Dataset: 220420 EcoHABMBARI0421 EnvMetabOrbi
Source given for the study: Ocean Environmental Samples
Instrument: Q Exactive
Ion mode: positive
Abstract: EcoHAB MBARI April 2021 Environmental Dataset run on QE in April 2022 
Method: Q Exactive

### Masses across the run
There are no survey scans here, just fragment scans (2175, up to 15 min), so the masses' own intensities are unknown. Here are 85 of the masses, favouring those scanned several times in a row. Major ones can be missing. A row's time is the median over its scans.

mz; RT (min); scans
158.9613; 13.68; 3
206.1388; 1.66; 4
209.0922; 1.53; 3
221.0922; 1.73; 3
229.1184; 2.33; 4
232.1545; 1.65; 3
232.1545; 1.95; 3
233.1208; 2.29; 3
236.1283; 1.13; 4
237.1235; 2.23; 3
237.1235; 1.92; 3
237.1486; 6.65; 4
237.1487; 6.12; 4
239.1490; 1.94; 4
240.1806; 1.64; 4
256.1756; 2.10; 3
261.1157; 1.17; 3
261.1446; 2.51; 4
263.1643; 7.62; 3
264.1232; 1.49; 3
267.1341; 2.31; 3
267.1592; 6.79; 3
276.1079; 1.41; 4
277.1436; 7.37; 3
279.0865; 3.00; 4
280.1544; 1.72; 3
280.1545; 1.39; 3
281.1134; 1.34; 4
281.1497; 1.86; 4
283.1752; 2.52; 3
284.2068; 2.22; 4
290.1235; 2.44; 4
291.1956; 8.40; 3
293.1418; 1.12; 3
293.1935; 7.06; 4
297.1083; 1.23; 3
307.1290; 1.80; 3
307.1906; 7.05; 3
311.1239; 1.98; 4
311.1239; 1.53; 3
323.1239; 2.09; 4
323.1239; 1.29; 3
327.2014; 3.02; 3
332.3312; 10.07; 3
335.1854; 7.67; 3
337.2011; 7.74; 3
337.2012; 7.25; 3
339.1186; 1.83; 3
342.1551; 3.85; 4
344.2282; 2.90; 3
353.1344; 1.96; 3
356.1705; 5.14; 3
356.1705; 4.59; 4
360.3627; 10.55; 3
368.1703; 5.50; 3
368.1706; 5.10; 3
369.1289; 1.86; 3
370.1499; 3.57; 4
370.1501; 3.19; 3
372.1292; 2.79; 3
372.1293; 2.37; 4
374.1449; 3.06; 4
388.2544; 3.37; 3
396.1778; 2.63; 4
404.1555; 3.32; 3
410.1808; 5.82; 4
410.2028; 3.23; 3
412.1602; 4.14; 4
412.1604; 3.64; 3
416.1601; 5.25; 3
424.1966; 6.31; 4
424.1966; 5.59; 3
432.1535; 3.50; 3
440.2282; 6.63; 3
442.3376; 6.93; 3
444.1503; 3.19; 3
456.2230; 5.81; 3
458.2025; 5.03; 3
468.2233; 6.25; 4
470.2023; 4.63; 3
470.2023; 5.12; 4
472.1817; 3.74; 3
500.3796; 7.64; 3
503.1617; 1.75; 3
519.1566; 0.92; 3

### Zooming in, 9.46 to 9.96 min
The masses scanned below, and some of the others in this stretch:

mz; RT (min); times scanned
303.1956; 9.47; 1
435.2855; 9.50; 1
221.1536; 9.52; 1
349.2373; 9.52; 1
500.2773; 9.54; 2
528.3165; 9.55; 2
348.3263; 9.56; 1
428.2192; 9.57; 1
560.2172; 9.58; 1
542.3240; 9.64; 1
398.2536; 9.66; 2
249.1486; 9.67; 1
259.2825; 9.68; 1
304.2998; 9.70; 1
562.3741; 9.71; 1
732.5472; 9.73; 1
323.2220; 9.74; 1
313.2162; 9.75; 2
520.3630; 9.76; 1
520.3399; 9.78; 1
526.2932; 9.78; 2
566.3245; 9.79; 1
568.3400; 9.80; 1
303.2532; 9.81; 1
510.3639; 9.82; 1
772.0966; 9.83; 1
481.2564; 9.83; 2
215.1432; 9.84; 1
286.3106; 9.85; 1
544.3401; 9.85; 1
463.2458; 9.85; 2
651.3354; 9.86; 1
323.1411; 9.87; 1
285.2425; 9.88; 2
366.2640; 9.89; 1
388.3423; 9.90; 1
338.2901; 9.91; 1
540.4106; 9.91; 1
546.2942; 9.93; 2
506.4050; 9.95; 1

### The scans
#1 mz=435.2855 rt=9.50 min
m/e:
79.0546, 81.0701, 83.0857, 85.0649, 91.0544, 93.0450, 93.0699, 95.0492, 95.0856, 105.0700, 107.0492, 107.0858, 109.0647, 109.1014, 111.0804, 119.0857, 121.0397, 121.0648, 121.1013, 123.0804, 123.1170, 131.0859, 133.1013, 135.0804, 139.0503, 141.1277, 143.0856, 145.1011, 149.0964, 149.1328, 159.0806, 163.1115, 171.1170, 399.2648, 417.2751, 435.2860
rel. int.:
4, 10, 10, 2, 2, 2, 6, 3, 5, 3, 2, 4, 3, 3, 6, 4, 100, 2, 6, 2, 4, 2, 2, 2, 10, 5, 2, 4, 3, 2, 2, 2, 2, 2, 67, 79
Formula only (level 4): ion C24H39N2O5+; adduct uncertain.
Annotated peaks: m/z 79.0546 C6H7+; m/z 81.0701 C6H9+; m/z 83.0857 C6H11+; m/z 93.0699 C7H9+; m/z 95.0856 C7H11+; m/z 107.0858 C8H11+; m/z 111.0804 C7H11O+; m/z 121.0397 C6H5N2O+; m/z 121.1013 C9H13+; m/z 139.0503 C6H7N2O2+; m/z 141.1277 C9H17O+; m/z 417.2751 C24H37N2O4+ (H2O lost); m/z 435.2860 C24H39N2O5+ (precursor)

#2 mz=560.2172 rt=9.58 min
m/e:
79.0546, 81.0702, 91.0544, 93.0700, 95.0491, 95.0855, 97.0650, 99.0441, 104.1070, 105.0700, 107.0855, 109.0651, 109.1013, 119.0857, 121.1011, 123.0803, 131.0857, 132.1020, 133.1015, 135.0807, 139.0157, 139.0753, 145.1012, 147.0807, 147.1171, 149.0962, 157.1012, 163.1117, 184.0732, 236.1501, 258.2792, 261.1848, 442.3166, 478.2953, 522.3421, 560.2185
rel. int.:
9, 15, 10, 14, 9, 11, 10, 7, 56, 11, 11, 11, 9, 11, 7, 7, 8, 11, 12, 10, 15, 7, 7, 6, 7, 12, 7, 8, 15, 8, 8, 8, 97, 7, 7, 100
Small ions: 163.1117 C11H15O+, 157.1012 C12H13+, 149.0962 C10H13O+, 147.1171 C11H15+, 145.1012 C11H13+, 135.0807 C9H11O+, 133.1015 C10H13+, 132.1020 C6H14NO2+, 131.0857 C10H11+, 123.0803 C8H11O+, 121.1011 C9H13+, 119.0857 C9H11+, 109.1013 C8H13+, 109.0651 C7H9O+, 107.0855 C8H11+, 105.0700 C8H9+, 104.1070 C5H14NO+, 99.0441 C5H7O2+, 97.0650 C6H9O+, 95.0855 C7H11+, 95.0491 C6H7O+, 93.0700 C7H9+, 91.0544 C7H7+, 81.0702 C6H9+, 79.0546 C6H7+.

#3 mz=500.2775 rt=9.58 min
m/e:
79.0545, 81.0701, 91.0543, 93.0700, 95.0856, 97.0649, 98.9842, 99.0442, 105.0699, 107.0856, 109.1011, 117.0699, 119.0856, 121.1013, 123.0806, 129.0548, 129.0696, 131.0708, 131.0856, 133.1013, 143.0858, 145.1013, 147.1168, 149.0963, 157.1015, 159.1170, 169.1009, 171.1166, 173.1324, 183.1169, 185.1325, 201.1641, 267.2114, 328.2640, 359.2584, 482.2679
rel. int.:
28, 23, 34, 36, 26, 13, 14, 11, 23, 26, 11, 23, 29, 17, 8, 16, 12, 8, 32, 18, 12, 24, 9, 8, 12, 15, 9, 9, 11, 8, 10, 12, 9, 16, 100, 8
Lipid: LPE 20:5 (C25H42NO7P, [M+H]+). Double-bond position and branching are not determined.
Annotated peaks: m/z 79.0545 C6H7+; m/z 81.0701 C6H9+; m/z 91.0543 C7H7+; m/z 93.0700 C7H9+; m/z 95.0856 C7H11+; m/z 97.0649 C6H9O+; m/z 98.9842 H4O4P+; m/z 99.0442 C5H7O2+; m/z 105.0699 C8H9+; m/z 107.0856 C8H11+; m/z 109.1011 C8H13+; m/z 117.0699 C9H9+; m/z 119.0856 C9H11+; m/z 121.1013 C9H13+; m/z 123.0806 C8H11O+; m/z 129.0548 C6H9O3+; m/z 129.0696 C10H9+; m/z 131.0708 C6H11O3+; m/z 131.0856 C10H11+; m/z 133.1013 C10H13+; m/z 143.0858 C11H11+; m/z 145.1013 C11H13+; m/z 147.1168 C11H15+; m/z 149.0963 C10H13O+; m/z 157.1015 C12H13+; m/z 159.1170 C12H15+; m/z 169.1009 C13H13+; m/z 171.1166 C13H15+; m/z 173.1324 C13H17+; m/z 183.1169 C14H15+; m/z 185.1325 C14H17+; m/z 201.1641 C15H21+; m/z 267.2114 C20H27+; m/z 328.2640 C22H34NO+ (C3H9O6P lost); m/z 359.2584 C23H35O3+ (C2H8NO4P lost); m/z 482.2679 C25H41NO6P+ (H2O lost)

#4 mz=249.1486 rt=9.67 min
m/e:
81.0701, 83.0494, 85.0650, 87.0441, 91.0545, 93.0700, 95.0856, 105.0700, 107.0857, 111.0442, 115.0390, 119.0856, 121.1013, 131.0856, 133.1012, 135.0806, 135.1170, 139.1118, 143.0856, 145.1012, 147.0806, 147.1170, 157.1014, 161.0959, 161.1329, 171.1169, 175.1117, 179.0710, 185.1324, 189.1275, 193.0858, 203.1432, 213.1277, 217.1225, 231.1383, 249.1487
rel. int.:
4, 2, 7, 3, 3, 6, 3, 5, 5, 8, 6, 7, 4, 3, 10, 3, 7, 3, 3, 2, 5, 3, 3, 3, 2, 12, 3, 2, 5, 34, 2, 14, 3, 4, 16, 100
Ion formula C15H21O3+; adduct and structure open.
Annotated peaks: m/z 81.0701 C6H9+ (C9H12O3 lost); m/z 83.0494 C5H7O+ (C10H14O2 lost); m/z 85.0650 C5H9O+ (C10H12O2 lost); m/z 87.0441 C4H7O2+ (C11H14O lost); m/z 91.0545 C7H7+ (C8H14O3 lost); m/z 93.0700 C7H9+ (C8H12O3 lost); m/z 95.0856 C7H11+ (C8H10O3 lost); m/z 105.0700 C8H9+ (C7H12O3 lost); m/z 107.0857 C8H11+ (C7H10O3 lost); m/z 111.0442 C6H7O2+ (C9H14O lost); m/z 115.0390 C5H7O3+ (C10H14 lost); m/z 119.0856 C9H11+ (C6H10O3 lost); m/z 121.1013 C9H13+ (C6H8O3 lost); m/z 131.0856 C10H11+ (C5H10O3 lost); m/z 133.1012 C10H13+ (C5H8O3 lost); m/z 135.0806 C9H11O+ (C6H10O2 lost); m/z 135.1170 C10H15+ (C5H6O3 lost); m/z 139.1118 C9H15O+ (C6H6O2 lost); m/z 143.0856 C11H11+ (C4H10O3 lost); m/z 145.1012 C11H13+ (C4H8O3 lost); m/z 147.0806 C10H11O+ (C5H10O2 lost); m/z 147.1170 C11H15+ (C4H6O3 lost); m/z 157.1014 C12H13+ (C3H8O3 lost); m/z 161.0959 C11H13O+ (C4H8O2 lost); m/z 161.1329 C12H17+ (C3H4O3 lost); m/z 171.1169 C13H15+ (C2H6O3 lost); m/z 175.1117 C12H15O+ (C3H6O2 lost); m/z 179.0710 C10H11O3+ (C5H10 lost); m/z 185.1324 C14H17+ (CH2O2 + H2O lost); m/z 189.1275 C13H17O+ (C2H4O2 lost); m/z 193.0858 C11H13O3+ (C4H8 lost); m/z 203.1432 C14H19O+ (CH2O2 lost); m/z 213.1277 C15H17O+ (2 H2O lost); m/z 217.1225 C14H17O2+ (CH4O lost); m/z 231.1383 C15H19O2+ (H2O lost); m/z 249.1487 C15H21O3+ (precursor)

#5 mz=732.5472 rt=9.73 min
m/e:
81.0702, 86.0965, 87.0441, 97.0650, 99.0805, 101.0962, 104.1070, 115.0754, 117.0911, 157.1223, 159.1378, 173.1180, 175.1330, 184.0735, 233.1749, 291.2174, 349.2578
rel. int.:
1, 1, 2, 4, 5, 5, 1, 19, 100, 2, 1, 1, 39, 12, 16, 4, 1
Likely PPG (12), CC(O)COC(C)COC(C)COC(C)COC(C)COC(C)COC(C)COC(C)COC(C)COC(C)COC(C)COC(C)CO (C36H74O13, [M+NH4]+).
Annotated peaks: m/z 99.0805 C6H11O+; m/z 101.0962 C6H13O+; m/z 115.0754 C6H11O2+; m/z 117.0911 C6H13O2+; m/z 175.1330 C9H19O3+; m/z 233.1749 C12H25O4+
Ranked candidates for C36H74O13 [M+NH4]+: PPG (12), CC(O)COC(C)COC(C)COC(C)COC(C)COC(C)COC(C)COC(C)COC(C)COC(C)COC(C)COC(C)CO, p=0.89; not listed, p=0.11

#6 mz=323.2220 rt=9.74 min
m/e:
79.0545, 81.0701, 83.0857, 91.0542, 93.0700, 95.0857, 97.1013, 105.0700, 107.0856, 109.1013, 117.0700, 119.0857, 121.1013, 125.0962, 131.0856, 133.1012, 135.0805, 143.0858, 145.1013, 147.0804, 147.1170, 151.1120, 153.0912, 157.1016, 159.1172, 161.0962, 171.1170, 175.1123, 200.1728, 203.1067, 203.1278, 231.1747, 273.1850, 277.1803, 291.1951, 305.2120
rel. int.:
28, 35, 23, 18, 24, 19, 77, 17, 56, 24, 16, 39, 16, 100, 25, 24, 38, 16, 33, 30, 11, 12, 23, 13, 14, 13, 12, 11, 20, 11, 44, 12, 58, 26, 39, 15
Ion C19H31O4+, likely [M+H]+ of C19H30O4; structure open.
Annotated peaks: m/z 79.0545 C6H7+; m/z 81.0701 C6H9+; m/z 83.0857 C6H11+; m/z 91.0542 C7H7+; m/z 93.0700 C7H9+; m/z 95.0857 C7H11+; m/z 97.1013 C7H13+; m/z 105.0700 C8H9+; m/z 107.0856 C8H11+; m/z 109.1013 C8H13+; m/z 117.0700 C9H9+; m/z 119.0857 C9H11+; m/z 121.1013 C9H13+; m/z 125.0962 C8H13O+ (C11H18O3 lost); m/z 131.0856 C10H11+ (C9H20O4 lost); m/z 133.1012 C10H13+ (C9H18O4 lost); m/z 135.0805 C9H11O+ (C10H20O3 lost); m/z 143.0858 C11H11+; m/z 145.1013 C11H13+ (C8H18O4 lost); m/z 147.0804 C10H11O+ (C9H20O3 lost); m/z 147.1170 C11H15+ (C8H16O4 lost); m/z 151.1120 C10H15O+ (C9H16O3 lost); m/z 153.0912 C9H13O2+ (C10H18O2 lost); m/z 157.1016 C12H13+; m/z 159.1172 C12H15+ (C7H16O4 lost); m/z 161.0962 C11H13O+ (C8H18O3 lost); m/z 171.1170 C13H15+; m/z 175.1123 C12H15O+ (C7H16O3 lost); m/z 203.1278 C10H19O4+ (C9H12 lost); m/z 231.1747 C16H23O+ (C3H8O3 lost); m/z 273.1850 C18H25O2+; m/z 277.1803 C17H25O3+ (C2H6O lost); m/z 291.1951 C18H27O3+ (CH4O lost); m/z 305.2120 C19H29O3+ (H2O lost)

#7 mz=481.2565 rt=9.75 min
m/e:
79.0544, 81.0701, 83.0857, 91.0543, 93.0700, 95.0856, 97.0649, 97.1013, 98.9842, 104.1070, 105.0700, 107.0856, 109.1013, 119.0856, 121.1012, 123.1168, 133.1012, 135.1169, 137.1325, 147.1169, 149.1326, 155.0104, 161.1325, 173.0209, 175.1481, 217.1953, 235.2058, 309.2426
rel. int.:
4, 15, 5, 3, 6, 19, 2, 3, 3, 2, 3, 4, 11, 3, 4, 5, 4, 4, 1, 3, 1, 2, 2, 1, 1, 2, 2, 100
[M+H]+ of LPG 16:2, C22H41O9P.
Annotated peaks: m/z 81.0701 C6H9+; m/z 83.0857 C6H11+; m/z 93.0700 C7H9+; m/z 95.0856 C7H11+; m/z 109.1013 C8H13+; m/z 123.1168 C9H15+; m/z 133.1012 C10H13+; m/z 135.1169 C10H15+; m/z 309.2426 C19H33O3+ (C3H9O6P lost)

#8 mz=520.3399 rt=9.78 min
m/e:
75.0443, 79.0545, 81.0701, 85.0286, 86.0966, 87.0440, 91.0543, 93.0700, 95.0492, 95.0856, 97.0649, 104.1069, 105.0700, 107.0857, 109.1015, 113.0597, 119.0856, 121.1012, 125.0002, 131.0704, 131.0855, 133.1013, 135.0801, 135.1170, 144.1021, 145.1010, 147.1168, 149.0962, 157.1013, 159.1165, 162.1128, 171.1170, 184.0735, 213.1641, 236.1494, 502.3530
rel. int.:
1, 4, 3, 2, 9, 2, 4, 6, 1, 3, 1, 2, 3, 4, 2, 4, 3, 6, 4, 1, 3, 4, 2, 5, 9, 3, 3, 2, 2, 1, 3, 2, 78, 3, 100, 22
Ion C26H51NO7P+, likely [M+H]+ of C26H50NO7P; structure open.

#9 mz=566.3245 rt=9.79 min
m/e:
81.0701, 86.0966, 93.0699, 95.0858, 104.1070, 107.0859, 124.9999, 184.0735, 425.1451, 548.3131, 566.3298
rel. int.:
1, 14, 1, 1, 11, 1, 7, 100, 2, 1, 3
A weak lead: PC 22:5, C30H50NO8P, [M+H-H2O]+.
Annotated peaks: m/z 86.0966 C5H12N+; m/z 104.1070 C5H14NO+; m/z 124.9999 C2H6O4P+; m/z 184.0735 C5H15NO4P+; m/z 566.3298 C30H49NO7P+ (precursor)

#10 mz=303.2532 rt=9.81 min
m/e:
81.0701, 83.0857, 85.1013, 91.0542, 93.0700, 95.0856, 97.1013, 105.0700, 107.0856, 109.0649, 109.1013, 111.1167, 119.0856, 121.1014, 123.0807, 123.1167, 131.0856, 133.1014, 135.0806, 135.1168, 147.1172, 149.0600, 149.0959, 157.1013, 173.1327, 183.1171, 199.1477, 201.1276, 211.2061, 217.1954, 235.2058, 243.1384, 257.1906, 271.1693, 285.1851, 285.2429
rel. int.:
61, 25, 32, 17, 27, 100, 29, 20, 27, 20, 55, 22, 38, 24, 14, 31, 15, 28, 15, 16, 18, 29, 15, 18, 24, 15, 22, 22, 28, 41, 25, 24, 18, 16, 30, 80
A weak lead: MG 14:0, C17H34O4, [M+H]+.
Annotated peaks: m/z 81.0701 C6H9+; m/z 83.0857 C6H11+; m/z 85.1013 C6H13+; m/z 91.0542 C7H7+; m/z 93.0700 C7H9+; m/z 95.0856 C7H11+; m/z 97.1013 C7H13+; m/z 105.0700 C8H9+; m/z 107.0856 C8H11+; m/z 109.0649 C7H9O+; m/z 109.1013 C8H13+; m/z 111.1167 C8H15+ (C9H20O4 lost); m/z 119.0856 C9H11+; m/z 121.1014 C9H13+; m/z 123.0807 C8H11O+; m/z 123.1167 C9H15+; m/z 131.0856 C10H11+; m/z 133.1014 C10H13+; m/z 135.0806 C9H11O+; m/z 135.1168 C10H15+; m/z 147.1172 C11H15+; m/z 149.0959 C10H13O+; m/z 211.2061 C14H27O+ (C3H8O3 lost); m/z 217.1954 C16H25+; m/z 235.2058 C16H27O+; m/z 285.2429 C17H33O3+ (H2O lost)

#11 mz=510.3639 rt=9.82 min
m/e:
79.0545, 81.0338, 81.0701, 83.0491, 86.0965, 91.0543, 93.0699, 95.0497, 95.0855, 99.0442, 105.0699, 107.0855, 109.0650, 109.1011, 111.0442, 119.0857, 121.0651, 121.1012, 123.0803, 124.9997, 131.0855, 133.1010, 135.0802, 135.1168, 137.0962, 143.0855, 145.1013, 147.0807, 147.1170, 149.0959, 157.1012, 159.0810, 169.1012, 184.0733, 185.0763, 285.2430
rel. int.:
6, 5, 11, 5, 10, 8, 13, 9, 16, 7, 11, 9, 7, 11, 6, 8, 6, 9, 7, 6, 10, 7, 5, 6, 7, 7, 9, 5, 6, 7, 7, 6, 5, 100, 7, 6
Small ions: 157.1012 C12H13+, 149.0959 C10H13O+, 147.1170 C11H15+, 145.1013 C11H13+, 143.0855 C11H11+, 137.0962 C9H13O+, 135.1168 C10H15+, 135.0802 C9H11O+, 133.1010 C10H13+, 131.0855 C10H11+, 123.0803 C8H11O+, 121.1012 C9H13+, 121.0651 C8H9O+, 119.0857 C9H11+, 111.0442 C6H7O2+, 109.1011 C8H13+, 109.0650 C7H9O+, 107.0855 C8H11+, 105.0699 C8H9+, 99.0442 C5H7O2+, 95.0855 C7H11+, 95.0497 C6H7O+, 93.0699 C7H9+, 91.0543 C7H7+, 86.0965 C5H12N+, 83.0491 C5H7O+, 81.0701 C6H9+, 79.0545 C6H7+.

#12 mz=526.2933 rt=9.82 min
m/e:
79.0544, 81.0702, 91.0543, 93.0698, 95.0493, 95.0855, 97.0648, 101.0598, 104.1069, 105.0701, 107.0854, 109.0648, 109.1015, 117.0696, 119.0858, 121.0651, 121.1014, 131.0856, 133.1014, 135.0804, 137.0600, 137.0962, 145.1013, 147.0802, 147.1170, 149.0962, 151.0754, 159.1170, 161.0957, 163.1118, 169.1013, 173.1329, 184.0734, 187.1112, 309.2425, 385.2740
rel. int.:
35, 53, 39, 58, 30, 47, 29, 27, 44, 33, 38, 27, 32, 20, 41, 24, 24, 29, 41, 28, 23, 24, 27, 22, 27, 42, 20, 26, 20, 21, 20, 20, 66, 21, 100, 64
Ion formula C27H45NO7P+; adduct and structure open. Likely class: Glycerophospholipids.
Annotated peaks: m/z 79.0544 C6H7+; m/z 81.0702 C6H9+; m/z 91.0543 C7H7+; m/z 93.0698 C7H9+; m/z 95.0493 C6H7O+; m/z 95.0855 C7H11+; m/z 97.0648 C6H9O+; m/z 101.0598 C5H9O2+; m/z 104.1069 C5H14NO+; m/z 105.0701 C8H9+; m/z 107.0854 C8H11+; m/z 109.0648 C7H9O+; m/z 109.1015 C8H13+; m/z 117.0696 C9H9+; m/z 119.0858 C9H11+; m/z 121.0651 C8H9O+; m/z 121.1014 C9H13+; m/z 131.0856 C10H11+; m/z 133.1014 C10H13+; m/z 135.0804 C9H11O+; m/z 137.0600 C8H9O2+; m/z 137.0962 C9H13O+; m/z 145.1013 C11H13+; m/z 147.0802 C10H11O+; m/z 147.1170 C11H15+; m/z 149.0962 C10H13O+; m/z 151.0754 C9H11O2+; m/z 159.1170 C12H15+; m/z 161.0957 C11H13O+; m/z 163.1118 C11H15O+; m/z 169.1013 C13H13+; m/z 173.1329 C13H17+; m/z 184.0734 C5H15NO4P+; m/z 187.1112 C13H15O+; m/z 309.2425 C19H33O3+; m/z 385.2740 C25H37O3+ (C2H8NO4P lost)

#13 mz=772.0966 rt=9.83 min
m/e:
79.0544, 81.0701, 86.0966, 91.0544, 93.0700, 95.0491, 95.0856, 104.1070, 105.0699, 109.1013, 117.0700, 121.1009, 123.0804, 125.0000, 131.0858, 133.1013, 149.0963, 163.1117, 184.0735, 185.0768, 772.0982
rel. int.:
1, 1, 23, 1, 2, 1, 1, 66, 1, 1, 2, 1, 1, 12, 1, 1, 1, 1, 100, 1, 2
Small ions: 104.1070 C5H14NO+, 86.0966 C5H12N+.

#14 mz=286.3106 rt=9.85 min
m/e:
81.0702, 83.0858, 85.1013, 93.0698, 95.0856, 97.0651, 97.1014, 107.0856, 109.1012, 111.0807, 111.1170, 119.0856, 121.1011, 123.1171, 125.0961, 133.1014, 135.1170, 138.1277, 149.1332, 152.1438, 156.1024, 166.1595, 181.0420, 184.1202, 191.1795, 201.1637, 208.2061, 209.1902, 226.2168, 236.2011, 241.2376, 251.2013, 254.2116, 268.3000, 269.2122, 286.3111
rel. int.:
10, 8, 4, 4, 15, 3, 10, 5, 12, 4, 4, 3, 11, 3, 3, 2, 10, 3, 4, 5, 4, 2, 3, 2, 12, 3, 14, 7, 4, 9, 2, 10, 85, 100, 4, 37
Ion C18H40NO+, likely [M+H]+ of C18H39NO; structure open.
Annotated peaks: m/z 81.0702 C6H9+; m/z 83.0858 C6H11+; m/z 85.1013 C6H13+; m/z 95.0856 C7H11+; m/z 97.1014 C7H13+; m/z 109.1012 C8H13+; m/z 111.1170 C8H15+; m/z 268.3000 C18H38N+ (H2O lost); m/z 286.3111 C18H40NO+ (precursor)

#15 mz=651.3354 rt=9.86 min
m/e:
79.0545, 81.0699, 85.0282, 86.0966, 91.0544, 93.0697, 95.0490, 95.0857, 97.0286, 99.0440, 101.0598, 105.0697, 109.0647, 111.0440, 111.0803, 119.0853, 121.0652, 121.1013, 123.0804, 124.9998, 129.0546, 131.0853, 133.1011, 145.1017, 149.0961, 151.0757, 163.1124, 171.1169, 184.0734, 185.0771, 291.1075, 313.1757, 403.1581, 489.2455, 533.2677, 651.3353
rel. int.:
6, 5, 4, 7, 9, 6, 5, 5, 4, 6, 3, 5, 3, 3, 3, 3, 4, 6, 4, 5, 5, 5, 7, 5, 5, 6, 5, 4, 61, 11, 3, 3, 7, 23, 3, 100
Small ions: 171.1169 C13H15+, 163.1124 C11H15O+, 151.0757 C9H11O2+, 149.0961 C10H13O+, 145.1017 C11H13+, 133.1011 C10H13+, 131.0853 C10H11+, 129.0546 C6H9O3+, 123.0804 C8H11O+, 121.1013 C9H13+, 121.0652 C8H9O+, 119.0853 C9H11+, 111.0803 C7H11O+, 111.0440 C6H7O2+, 109.0647 C7H9O+, 105.0697 C8H9+, 101.0598 C5H9O2+, 99.0440 C5H7O2+, 97.0286 C5H5O2+, 95.0857 C7H11+, 95.0490 C6H7O+, 93.0697 C7H9+, 91.0544 C7H7+, 86.0966 C5H12N+, 85.0282 C4H5O2+, 81.0699 C6H9+, 79.0545 C6H7+.

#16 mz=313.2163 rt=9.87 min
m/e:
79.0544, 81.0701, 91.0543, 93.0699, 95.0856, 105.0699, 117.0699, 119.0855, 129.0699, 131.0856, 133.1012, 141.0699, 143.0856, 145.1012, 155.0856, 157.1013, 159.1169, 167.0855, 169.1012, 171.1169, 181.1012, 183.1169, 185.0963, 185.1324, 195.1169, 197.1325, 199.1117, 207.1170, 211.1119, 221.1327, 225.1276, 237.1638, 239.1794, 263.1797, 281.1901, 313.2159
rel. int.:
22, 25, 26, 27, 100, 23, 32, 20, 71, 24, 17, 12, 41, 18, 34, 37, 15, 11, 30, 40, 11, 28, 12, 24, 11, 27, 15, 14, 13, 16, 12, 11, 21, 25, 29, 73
Ion formula C21H29O2+; adduct and structure open.
Annotated peaks: m/z 79.0544 C6H7+; m/z 81.0701 C6H9+; m/z 91.0543 C7H7+; m/z 93.0699 C7H9+; m/z 95.0856 C7H11+; m/z 105.0699 C8H9+; m/z 117.0699 C9H9+ (C12H20O2 lost); m/z 119.0855 C9H11+ (C12H18O2 lost); m/z 129.0699 C10H9+ (C11H20O2 lost); m/z 131.0856 C10H11+ (C11H18O2 lost); m/z 133.1012 C10H13+ (C11H16O2 lost); m/z 141.0699 C11H9+ (C10H20O2 lost); m/z 143.0856 C11H11+ (C10H18O2 lost); m/z 145.1012 C11H13+ (C10H16O2 lost); m/z 155.0856 C12H11+ (C9H18O2 lost); m/z 157.1013 C12H13+ (C9H16O2 lost); m/z 159.1169 C12H15+ (C9H14O2 lost); m/z 167.0855 C13H11+ (C8H18O2 lost); m/z 169.1012 C13H13+ (C8H16O2 lost); m/z 171.1169 C13H15+ (C8H14O2 lost); m/z 181.1012 C14H13+ (C7H16O2 lost); m/z 183.1169 C14H15+ (C7H14O2 lost); m/z 185.0963 C13H13O+ (C8H16O lost); m/z 185.1324 C14H17+ (C7H12O2 lost); m/z 195.1169 C15H15+ (C6H14O2 lost); m/z 197.1325 C15H17+ (C6H12O2 lost); m/z 199.1117 C14H15O+ (C7H14O lost); m/z 211.1119 C15H15O+ (C6H14O lost); m/z 225.1276 C16H17O+ (C5H12O lost); m/z 237.1638 C18H21+ (C3H8O2 lost); m/z 239.1794 C18H23+ (C3H6O2 lost); m/z 263.1797 C20H23+; m/z 281.1901 C20H25O+ (CH4O lost); m/z 313.2159 C21H29O2+ (precursor)

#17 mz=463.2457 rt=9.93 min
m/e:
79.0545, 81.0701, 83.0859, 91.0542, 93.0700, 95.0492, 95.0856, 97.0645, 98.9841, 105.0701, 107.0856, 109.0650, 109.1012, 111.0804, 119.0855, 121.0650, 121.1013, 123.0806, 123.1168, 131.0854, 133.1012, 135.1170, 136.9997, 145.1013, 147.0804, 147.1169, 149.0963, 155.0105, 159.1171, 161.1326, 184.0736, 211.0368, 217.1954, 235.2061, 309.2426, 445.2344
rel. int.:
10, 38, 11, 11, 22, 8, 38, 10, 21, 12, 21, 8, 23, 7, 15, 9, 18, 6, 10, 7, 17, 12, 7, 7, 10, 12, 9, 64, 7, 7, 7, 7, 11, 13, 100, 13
Elutes with scan 7, and the two masses fit one molecule, C22H41O9P, as [M+H]+ there and [M+H-H2O]+ here. That would make the ion C22H40O8P+.
Annotated peaks: m/z 79.0545 C6H7+; m/z 81.0701 C6H9+; m/z 83.0859 C6H11+; m/z 91.0542 C7H7+; m/z 93.0700 C7H9+; m/z 95.0492 C6H7O+; m/z 95.0856 C7H11+; m/z 97.0645 C6H9O+; m/z 98.9841 H4O4P+; m/z 105.0701 C8H9+; m/z 107.0856 C8H11+; m/z 109.0650 C7H9O+; m/z 109.1012 C8H13+; m/z 111.0804 C7H11O+; m/z 119.0855 C9H11+; m/z 121.0650 C8H9O+; m/z 121.1013 C9H13+; m/z 123.0806 C8H11O+; m/z 123.1168 C9H15+; m/z 131.0854 C10H11+; m/z 133.1012 C10H13+; m/z 135.1170 C10H15+; m/z 136.9997 C3H6O4P+; m/z 145.1013 C11H13+; m/z 147.0804 C10H11O+; m/z 147.1169 C11H15+; m/z 149.0963 C10H13O+; m/z 155.0105 C3H8O5P+; m/z 159.1171 C12H15+; m/z 161.1326 C12H17+; m/z 211.0368 C6H12O6P+; m/z 217.1954 C16H25+; m/z 235.2061 C16H27O+; m/z 309.2426 C19H33O3+ (C3H7O5P lost); m/z 445.2344 C22H38O7P+ (H2O lost)

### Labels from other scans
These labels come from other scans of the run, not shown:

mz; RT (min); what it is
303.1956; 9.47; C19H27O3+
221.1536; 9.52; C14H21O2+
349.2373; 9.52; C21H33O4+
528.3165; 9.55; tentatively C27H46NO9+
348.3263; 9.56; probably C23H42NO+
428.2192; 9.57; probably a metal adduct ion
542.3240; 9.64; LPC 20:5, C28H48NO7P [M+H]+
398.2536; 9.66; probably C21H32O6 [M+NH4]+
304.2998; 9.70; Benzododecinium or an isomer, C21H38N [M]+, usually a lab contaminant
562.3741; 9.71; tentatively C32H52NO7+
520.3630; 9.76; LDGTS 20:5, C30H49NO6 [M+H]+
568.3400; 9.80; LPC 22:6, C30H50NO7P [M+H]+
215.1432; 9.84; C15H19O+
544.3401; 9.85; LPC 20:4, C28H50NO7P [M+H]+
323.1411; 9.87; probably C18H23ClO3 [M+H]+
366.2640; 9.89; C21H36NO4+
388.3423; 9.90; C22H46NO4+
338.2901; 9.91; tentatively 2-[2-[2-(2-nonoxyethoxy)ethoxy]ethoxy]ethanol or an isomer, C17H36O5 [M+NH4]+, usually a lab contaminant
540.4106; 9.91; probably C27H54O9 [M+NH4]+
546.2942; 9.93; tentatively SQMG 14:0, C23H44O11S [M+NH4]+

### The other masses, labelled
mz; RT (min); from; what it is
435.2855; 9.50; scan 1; C24H39N2O5+
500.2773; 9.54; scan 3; LPE 20:5, C25H42NO7P [M+H]+
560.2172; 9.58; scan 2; not assigned
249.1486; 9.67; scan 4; C15H21O3+
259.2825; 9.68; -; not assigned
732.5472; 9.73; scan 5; likely PPG (12), C36H74O13 [M+NH4]+, usually a lab contaminant
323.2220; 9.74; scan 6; probably C19H30O4 [M+H]+
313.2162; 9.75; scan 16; C21H29O2+
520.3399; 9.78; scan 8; probably C26H50NO7P [M+H]+
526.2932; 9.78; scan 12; C27H45NO7P+
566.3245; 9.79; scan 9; tentatively PC 22:5, C30H50NO8P [M+H-H2O]+
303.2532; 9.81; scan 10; tentatively MG 14:0, C17H34O4 [M+H]+
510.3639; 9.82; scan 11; not assigned
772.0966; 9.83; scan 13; not assigned
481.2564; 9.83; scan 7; LPG 16:2, C22H41O9P [M+H]+
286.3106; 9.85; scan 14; probably C18H39NO [M+H]+
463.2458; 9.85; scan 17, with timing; probably [M+H-H2O]+ of the molecule that gives 481.2564 (LPG 16:2)
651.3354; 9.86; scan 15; not assigned
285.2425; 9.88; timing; probably [M+H-H2O]+ of the molecule that gives 303.2532 (tentatively MG 14:0)
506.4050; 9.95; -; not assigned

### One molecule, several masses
- At 9.81 min, 2 masses probably come from one molecule, tentatively MG 14:0 (C17H34O4): 303.2532 [M+H]+ and 285.2425 [M+H-H2O]+.
- At 9.83 min, 2 masses probably come from one molecule, LPG 16:2 (C22H41O9P): 481.2564 [M+H]+ and 463.2458 [M+H-H2O]+.